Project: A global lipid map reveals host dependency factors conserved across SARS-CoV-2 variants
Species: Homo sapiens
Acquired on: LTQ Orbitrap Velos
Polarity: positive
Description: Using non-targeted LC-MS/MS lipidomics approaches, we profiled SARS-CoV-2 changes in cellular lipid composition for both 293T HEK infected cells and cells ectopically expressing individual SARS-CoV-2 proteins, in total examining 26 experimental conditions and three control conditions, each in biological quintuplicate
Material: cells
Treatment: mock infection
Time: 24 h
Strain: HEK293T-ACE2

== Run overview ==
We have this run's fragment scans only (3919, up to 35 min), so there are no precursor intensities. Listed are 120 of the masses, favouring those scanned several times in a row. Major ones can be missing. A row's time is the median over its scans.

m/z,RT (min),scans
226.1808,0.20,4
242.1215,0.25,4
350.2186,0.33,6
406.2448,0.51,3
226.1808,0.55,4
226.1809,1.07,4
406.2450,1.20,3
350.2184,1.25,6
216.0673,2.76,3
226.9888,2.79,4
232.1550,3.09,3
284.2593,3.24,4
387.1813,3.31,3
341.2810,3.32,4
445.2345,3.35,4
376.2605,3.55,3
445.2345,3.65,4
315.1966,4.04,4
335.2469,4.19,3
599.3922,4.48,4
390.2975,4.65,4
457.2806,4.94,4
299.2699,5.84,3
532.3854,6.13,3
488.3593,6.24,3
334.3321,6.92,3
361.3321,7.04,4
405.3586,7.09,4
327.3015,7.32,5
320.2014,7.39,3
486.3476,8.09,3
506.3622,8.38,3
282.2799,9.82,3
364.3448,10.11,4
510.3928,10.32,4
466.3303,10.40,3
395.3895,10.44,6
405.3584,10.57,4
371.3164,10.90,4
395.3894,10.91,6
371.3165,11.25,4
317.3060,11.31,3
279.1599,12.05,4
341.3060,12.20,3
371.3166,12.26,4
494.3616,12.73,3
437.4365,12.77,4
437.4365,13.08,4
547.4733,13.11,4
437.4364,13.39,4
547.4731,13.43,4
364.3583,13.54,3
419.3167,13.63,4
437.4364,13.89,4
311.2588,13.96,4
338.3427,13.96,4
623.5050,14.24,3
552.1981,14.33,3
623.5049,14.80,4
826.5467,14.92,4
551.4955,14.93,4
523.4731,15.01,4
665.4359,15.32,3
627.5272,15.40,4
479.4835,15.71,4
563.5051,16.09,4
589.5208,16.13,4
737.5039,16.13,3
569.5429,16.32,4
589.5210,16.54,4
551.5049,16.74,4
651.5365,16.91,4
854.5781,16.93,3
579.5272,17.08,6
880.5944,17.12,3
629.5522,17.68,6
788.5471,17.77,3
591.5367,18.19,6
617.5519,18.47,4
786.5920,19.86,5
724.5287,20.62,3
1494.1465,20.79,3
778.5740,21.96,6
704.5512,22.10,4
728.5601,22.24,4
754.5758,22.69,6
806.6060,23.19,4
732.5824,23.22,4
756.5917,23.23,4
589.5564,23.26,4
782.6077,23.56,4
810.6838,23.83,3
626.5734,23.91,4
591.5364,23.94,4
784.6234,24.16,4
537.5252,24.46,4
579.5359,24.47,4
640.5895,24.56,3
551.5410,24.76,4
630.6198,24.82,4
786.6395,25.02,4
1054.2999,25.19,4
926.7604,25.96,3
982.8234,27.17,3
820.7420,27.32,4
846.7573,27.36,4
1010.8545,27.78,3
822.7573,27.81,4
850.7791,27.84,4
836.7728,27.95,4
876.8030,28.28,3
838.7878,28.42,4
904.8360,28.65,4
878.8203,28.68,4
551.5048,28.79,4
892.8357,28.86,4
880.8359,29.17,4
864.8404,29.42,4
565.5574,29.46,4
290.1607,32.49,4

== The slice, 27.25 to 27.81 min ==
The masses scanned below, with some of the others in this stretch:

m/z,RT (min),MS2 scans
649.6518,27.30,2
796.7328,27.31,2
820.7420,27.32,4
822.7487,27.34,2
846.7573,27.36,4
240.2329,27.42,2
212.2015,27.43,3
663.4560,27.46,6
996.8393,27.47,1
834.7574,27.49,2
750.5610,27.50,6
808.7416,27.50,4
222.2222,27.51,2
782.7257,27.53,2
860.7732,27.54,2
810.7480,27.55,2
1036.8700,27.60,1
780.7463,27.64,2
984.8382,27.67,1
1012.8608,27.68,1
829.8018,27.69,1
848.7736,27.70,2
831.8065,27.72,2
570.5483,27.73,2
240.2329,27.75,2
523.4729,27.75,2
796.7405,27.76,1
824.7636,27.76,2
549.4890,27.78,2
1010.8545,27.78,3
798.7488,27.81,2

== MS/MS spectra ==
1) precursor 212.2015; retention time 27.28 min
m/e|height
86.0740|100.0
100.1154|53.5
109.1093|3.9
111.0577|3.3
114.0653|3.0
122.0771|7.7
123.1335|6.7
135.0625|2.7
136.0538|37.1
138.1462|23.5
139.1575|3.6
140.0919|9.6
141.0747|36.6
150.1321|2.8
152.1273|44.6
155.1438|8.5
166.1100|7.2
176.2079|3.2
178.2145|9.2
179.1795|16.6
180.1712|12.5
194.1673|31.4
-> Best ion formula, uncertain: C13H26NO+. Much of the strong signal is not assigned to this ion.

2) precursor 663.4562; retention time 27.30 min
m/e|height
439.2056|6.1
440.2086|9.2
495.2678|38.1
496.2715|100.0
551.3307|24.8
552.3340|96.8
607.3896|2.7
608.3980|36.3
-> Likely Tris(2,4-di-tert-butylphenyl)phosphate, CC(C)(C)c1ccc(OP(=O)(Oc2ccc(C(C)(C)C)cc2C(C)(C)C)Oc2ccc(C(C)(C)C)cc2C(C)(C)C)c(C(C)(C)C)c1 (C42H63O4P, [M+H]+).

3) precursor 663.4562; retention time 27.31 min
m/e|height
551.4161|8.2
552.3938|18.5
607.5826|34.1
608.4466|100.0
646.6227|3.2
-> Composition C42H64O4P+; not identified further. This scan alone may not settle the call. Much of the strong signal is not assigned to this ion.

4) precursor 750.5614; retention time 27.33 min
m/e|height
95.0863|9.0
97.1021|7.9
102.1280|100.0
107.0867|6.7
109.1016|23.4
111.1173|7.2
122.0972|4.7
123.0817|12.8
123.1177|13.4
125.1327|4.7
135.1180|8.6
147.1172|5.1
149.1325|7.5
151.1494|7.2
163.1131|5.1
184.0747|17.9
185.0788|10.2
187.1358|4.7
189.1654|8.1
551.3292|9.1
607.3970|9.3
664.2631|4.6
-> Fragments with one fitting formula: 163.1131 C11H15O+, 151.1494 C11H19+, 149.1325 C11H17+, 147.1172 C11H15+, 135.1180 C10H15+, 123.1177 C9H15+, 123.0817 C8H11O+, 111.1173 C8H15+, 109.1016 C8H13+, 107.0867 C8H11+, 102.1280 C6H16N+, 97.1021 C7H13+, 95.0863 C7H11+.

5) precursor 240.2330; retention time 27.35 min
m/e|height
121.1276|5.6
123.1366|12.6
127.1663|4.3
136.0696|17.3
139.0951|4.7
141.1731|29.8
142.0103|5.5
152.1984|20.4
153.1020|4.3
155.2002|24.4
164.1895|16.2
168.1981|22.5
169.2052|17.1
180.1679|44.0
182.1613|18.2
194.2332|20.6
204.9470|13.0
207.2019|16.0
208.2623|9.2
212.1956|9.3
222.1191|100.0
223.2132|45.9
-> Best ion formula, uncertain: C15H30NO+. Much of the strong signal is not assigned to this ion.

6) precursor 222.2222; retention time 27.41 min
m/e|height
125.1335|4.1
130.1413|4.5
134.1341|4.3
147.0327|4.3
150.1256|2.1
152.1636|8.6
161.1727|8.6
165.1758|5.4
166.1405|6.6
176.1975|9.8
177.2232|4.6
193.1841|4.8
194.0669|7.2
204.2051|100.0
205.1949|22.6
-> Best ion formula, uncertain: C15H28N+. Much of the strong signal is not assigned to this ion.

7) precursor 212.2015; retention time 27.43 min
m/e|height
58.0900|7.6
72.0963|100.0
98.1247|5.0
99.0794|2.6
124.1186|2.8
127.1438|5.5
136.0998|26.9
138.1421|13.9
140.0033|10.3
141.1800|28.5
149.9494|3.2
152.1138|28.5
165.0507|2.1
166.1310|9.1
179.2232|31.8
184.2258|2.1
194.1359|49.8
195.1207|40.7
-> Best ion formula, uncertain: C13H26NO+. Much of the strong signal is not assigned to this ion.

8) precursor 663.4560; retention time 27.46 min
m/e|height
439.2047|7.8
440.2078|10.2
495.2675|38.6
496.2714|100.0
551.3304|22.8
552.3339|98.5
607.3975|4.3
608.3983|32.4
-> Likely Tris(2,4-di-tert-butylphenyl)phosphate, CC(C)(C)c1ccc(OP(=O)(Oc2ccc(C(C)(C)C)cc2C(C)(C)C)Oc2ccc(C(C)(C)C)cc2C(C)(C)C)c(C(C)(C)C)c1 (C42H63O4P, [M+H]+).

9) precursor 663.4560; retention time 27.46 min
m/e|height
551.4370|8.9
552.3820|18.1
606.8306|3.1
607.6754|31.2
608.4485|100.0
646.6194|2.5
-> Composition C42H64O4P+; not identified further. This scan alone may not settle the call. Much of the strong signal is not assigned to this ion.

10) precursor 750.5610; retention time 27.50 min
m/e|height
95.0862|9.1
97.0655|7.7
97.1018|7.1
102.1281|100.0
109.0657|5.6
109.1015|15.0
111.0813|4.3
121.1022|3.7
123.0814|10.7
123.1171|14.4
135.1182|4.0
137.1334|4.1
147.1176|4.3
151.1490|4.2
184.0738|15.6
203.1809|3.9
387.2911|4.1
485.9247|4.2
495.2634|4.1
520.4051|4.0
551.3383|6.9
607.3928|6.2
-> Fragments with one fitting formula: 123.1171 C9H15+, 123.0814 C8H11O+, 109.1015 C8H13+, 109.0657 C7H9O+, 102.1281 C6H16N+, 97.1018 C7H13+, 97.0655 C6H9O+, 95.0862 C7H11+.

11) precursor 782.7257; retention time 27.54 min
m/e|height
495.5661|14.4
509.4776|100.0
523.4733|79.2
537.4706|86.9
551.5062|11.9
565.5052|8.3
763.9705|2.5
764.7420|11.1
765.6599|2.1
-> Level 3: TG 45:0 | C48H92O6 | [M+NH4]+.
Peaks: 523.4733 C33H63O4+; 551.5062 C35H67O4+

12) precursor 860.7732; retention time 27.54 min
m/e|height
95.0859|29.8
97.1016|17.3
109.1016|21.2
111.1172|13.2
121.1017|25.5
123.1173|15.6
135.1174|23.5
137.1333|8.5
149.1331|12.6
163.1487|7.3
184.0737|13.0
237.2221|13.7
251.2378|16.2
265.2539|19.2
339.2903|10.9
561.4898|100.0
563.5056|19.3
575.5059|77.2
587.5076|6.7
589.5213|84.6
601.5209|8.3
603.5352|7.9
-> [M+NH4]+ of TG 51:3, C54H98O6 (rule-based lipid annotation).
Peaks: 95.0859 C7H11+; 97.1016 C7H13+; 109.1016 C8H13+; 111.1172 C8H15+; 121.1017 C9H13+; 123.1173 C9H15+; 135.1174 C10H15+; 137.1333 C10H17+; 149.1331 C11H17+; 163.1487 C12H19+; 237.2221 C16H29O+; 251.2378 C17H31O+; 265.2539 C18H33O+; 339.2903 C21H39O3+; 561.4898 C36H65O4+; 563.5056 C36H67O4+; 575.5059 C37H67O4+; 587.5076 C38H67O4+; 589.5213 C38H69O4+; 601.5209 C39H69O4+; 603.5352 C39H71O4+

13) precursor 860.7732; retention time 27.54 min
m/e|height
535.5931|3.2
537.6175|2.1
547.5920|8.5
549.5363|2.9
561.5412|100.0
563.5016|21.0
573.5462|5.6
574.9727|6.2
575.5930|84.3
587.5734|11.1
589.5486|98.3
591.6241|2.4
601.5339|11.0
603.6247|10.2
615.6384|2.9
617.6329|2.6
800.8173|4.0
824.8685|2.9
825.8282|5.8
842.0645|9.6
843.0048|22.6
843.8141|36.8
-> Best ion formula, uncertain: C54H102NO6+.

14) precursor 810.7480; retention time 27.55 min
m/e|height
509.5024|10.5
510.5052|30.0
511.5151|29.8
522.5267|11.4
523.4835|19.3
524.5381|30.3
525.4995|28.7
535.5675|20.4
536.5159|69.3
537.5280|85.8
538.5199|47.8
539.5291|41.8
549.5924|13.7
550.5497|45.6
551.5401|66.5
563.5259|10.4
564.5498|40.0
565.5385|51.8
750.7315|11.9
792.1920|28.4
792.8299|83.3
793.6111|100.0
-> Best ion formula, uncertain: C50H98NO6+. The selected precursor is its M+2 isotope peak.

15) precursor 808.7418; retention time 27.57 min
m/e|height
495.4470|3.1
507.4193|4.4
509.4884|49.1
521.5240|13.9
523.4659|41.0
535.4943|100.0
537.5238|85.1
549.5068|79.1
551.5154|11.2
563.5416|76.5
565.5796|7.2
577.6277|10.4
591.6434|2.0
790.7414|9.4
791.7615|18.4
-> Composition C50H98NO6+; not identified further.

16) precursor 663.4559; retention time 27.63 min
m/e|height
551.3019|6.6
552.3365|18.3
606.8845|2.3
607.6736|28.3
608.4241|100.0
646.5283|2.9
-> Composition C42H64O4P+; not identified further. This scan alone may not settle the call.

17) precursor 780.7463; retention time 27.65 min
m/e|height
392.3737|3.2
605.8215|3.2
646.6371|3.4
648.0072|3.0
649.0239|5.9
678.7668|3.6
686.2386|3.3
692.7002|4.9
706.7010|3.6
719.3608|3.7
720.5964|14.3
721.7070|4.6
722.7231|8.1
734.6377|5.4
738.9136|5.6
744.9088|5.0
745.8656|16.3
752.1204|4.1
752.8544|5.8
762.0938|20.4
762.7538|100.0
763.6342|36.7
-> Best ion formula, uncertain: C49H98NO5+. This scan alone may not settle the call.

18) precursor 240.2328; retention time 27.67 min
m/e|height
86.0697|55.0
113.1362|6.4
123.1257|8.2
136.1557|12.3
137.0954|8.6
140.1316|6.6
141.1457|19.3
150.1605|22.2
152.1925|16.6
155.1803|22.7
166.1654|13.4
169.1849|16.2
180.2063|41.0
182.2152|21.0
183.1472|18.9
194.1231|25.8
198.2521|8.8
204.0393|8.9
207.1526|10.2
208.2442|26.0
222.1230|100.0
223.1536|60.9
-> Best ion formula, uncertain: C15H30NO+. Much of the strong signal is not assigned to this ion.

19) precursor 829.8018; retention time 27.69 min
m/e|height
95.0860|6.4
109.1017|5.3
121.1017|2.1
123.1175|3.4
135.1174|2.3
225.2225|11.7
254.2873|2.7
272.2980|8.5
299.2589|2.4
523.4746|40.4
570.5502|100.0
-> Fragments with one fitting formula: 109.1017 C8H13+, 95.0860 C7H11+.

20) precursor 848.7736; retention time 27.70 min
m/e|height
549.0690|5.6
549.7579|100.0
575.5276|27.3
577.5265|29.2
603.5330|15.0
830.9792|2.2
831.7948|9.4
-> Best ion formula, uncertain: C53H102NO6+. Much of the strong signal is not assigned to this ion.

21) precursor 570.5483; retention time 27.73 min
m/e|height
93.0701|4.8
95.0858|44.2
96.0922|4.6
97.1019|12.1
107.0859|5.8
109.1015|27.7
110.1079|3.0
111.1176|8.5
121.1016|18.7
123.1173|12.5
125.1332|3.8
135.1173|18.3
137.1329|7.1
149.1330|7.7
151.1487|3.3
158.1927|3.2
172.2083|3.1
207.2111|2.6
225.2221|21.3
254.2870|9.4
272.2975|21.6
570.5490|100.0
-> Fragments with one fitting formula: 151.1487 C11H19+, 149.1330 C11H17+, 137.1329 C10H17+, 135.1173 C10H15+, 125.1332 C9H17+, 123.1173 C9H15+, 121.1016 C9H13+, 111.1176 C8H15+, 109.1015 C8H13+, 107.0859 C8H11+, 97.1019 C7H13+, 95.0858 C7H11+, 93.0701 C7H9+.

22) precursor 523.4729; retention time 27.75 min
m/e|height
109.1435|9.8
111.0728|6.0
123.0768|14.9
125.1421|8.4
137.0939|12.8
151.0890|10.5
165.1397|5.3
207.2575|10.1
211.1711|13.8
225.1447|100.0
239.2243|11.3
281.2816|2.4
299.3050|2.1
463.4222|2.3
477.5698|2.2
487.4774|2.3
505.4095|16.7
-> Composition C33H63O4+; not identified further. This scan alone may not settle the call. Much of the strong signal is not assigned to this ion.

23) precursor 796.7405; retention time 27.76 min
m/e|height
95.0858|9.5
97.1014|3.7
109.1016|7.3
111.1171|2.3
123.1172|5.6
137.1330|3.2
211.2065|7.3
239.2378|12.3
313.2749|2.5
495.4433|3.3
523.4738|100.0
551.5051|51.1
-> Level 3: TG 46:0 | C49H94O6 | [M+NH4]+.
Peaks: 95.0858 C7H11+; 109.1016 C8H13+; 123.1172 C9H15+; 211.2065 C14H27O+; 239.2378 C16H31O+; 523.4738 C33H63O4+; 551.5051 C35H67O4+

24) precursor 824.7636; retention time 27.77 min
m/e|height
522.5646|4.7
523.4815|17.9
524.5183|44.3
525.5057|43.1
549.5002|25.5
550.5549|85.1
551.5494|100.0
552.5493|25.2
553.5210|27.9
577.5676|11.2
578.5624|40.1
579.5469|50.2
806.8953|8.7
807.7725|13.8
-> Best ion formula, uncertain: C51H100NO6+. The selected precursor is its M+2 isotope peak.

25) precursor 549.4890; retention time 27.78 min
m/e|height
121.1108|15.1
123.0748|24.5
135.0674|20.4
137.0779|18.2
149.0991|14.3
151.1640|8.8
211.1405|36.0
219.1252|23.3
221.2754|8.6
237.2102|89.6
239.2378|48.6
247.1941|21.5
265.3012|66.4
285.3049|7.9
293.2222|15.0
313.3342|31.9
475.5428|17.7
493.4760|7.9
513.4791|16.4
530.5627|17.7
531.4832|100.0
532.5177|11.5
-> Composition C35H65O4+; not identified further. This scan alone may not settle the call. Much of the strong signal is not assigned to this ion.

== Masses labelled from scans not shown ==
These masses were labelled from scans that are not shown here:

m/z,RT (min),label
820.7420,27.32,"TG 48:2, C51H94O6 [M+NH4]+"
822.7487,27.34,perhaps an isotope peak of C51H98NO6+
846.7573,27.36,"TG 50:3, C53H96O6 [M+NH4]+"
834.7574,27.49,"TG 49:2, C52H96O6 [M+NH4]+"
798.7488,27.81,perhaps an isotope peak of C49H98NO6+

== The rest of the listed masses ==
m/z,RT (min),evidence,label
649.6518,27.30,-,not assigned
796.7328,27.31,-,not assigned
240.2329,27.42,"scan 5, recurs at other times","tentatively C15H30NO+ (the spectrum may be mixed) (perhaps background, or a peak's tail)"
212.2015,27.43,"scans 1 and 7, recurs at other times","tentatively C13H26NO+ (the spectrum may be mixed) (perhaps background, or a peak's tail)"
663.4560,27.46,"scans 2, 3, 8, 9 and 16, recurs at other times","likely Tris(2,4-di-tert-butylphenyl)phosphate, C42H63O4P [M+H]+, usually a lab contaminant (perhaps background, or a peak's tail)"
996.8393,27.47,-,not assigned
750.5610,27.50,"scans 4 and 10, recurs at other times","not assigned (perhaps background, or a peak's tail)"
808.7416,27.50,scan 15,probably C50H98NO6+
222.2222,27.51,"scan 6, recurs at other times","tentatively C15H28N+ (the spectrum may be mixed) (perhaps background, or a peak's tail)"
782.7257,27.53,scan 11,"TG 45:0, C48H92O6 [M+NH4]+"
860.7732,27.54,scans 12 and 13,"TG 51:3, C54H98O6 [M+NH4]+"
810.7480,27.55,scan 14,perhaps an isotope peak of C50H98NO6+
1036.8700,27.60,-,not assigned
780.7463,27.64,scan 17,tentatively C49H98NO5+
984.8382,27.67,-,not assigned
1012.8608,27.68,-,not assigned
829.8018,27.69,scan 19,not assigned
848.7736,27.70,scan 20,tentatively C53H102NO6+ (the spectrum may be mixed)
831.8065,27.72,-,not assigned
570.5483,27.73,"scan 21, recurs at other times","not assigned (perhaps background, or a peak's tail)"
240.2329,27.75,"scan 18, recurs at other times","tentatively C15H30NO+ (the spectrum may be mixed) (perhaps background, or a peak's tail)"
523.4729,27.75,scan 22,probably C33H63O4+ (the spectrum may be mixed)
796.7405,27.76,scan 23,"TG 46:0, C49H94O6 [M+NH4]+"
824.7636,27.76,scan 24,perhaps an isotope peak of C51H100NO6+
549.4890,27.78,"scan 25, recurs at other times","probably C35H65O4+ (the spectrum may be mixed) (perhaps background, or a peak's tail)"
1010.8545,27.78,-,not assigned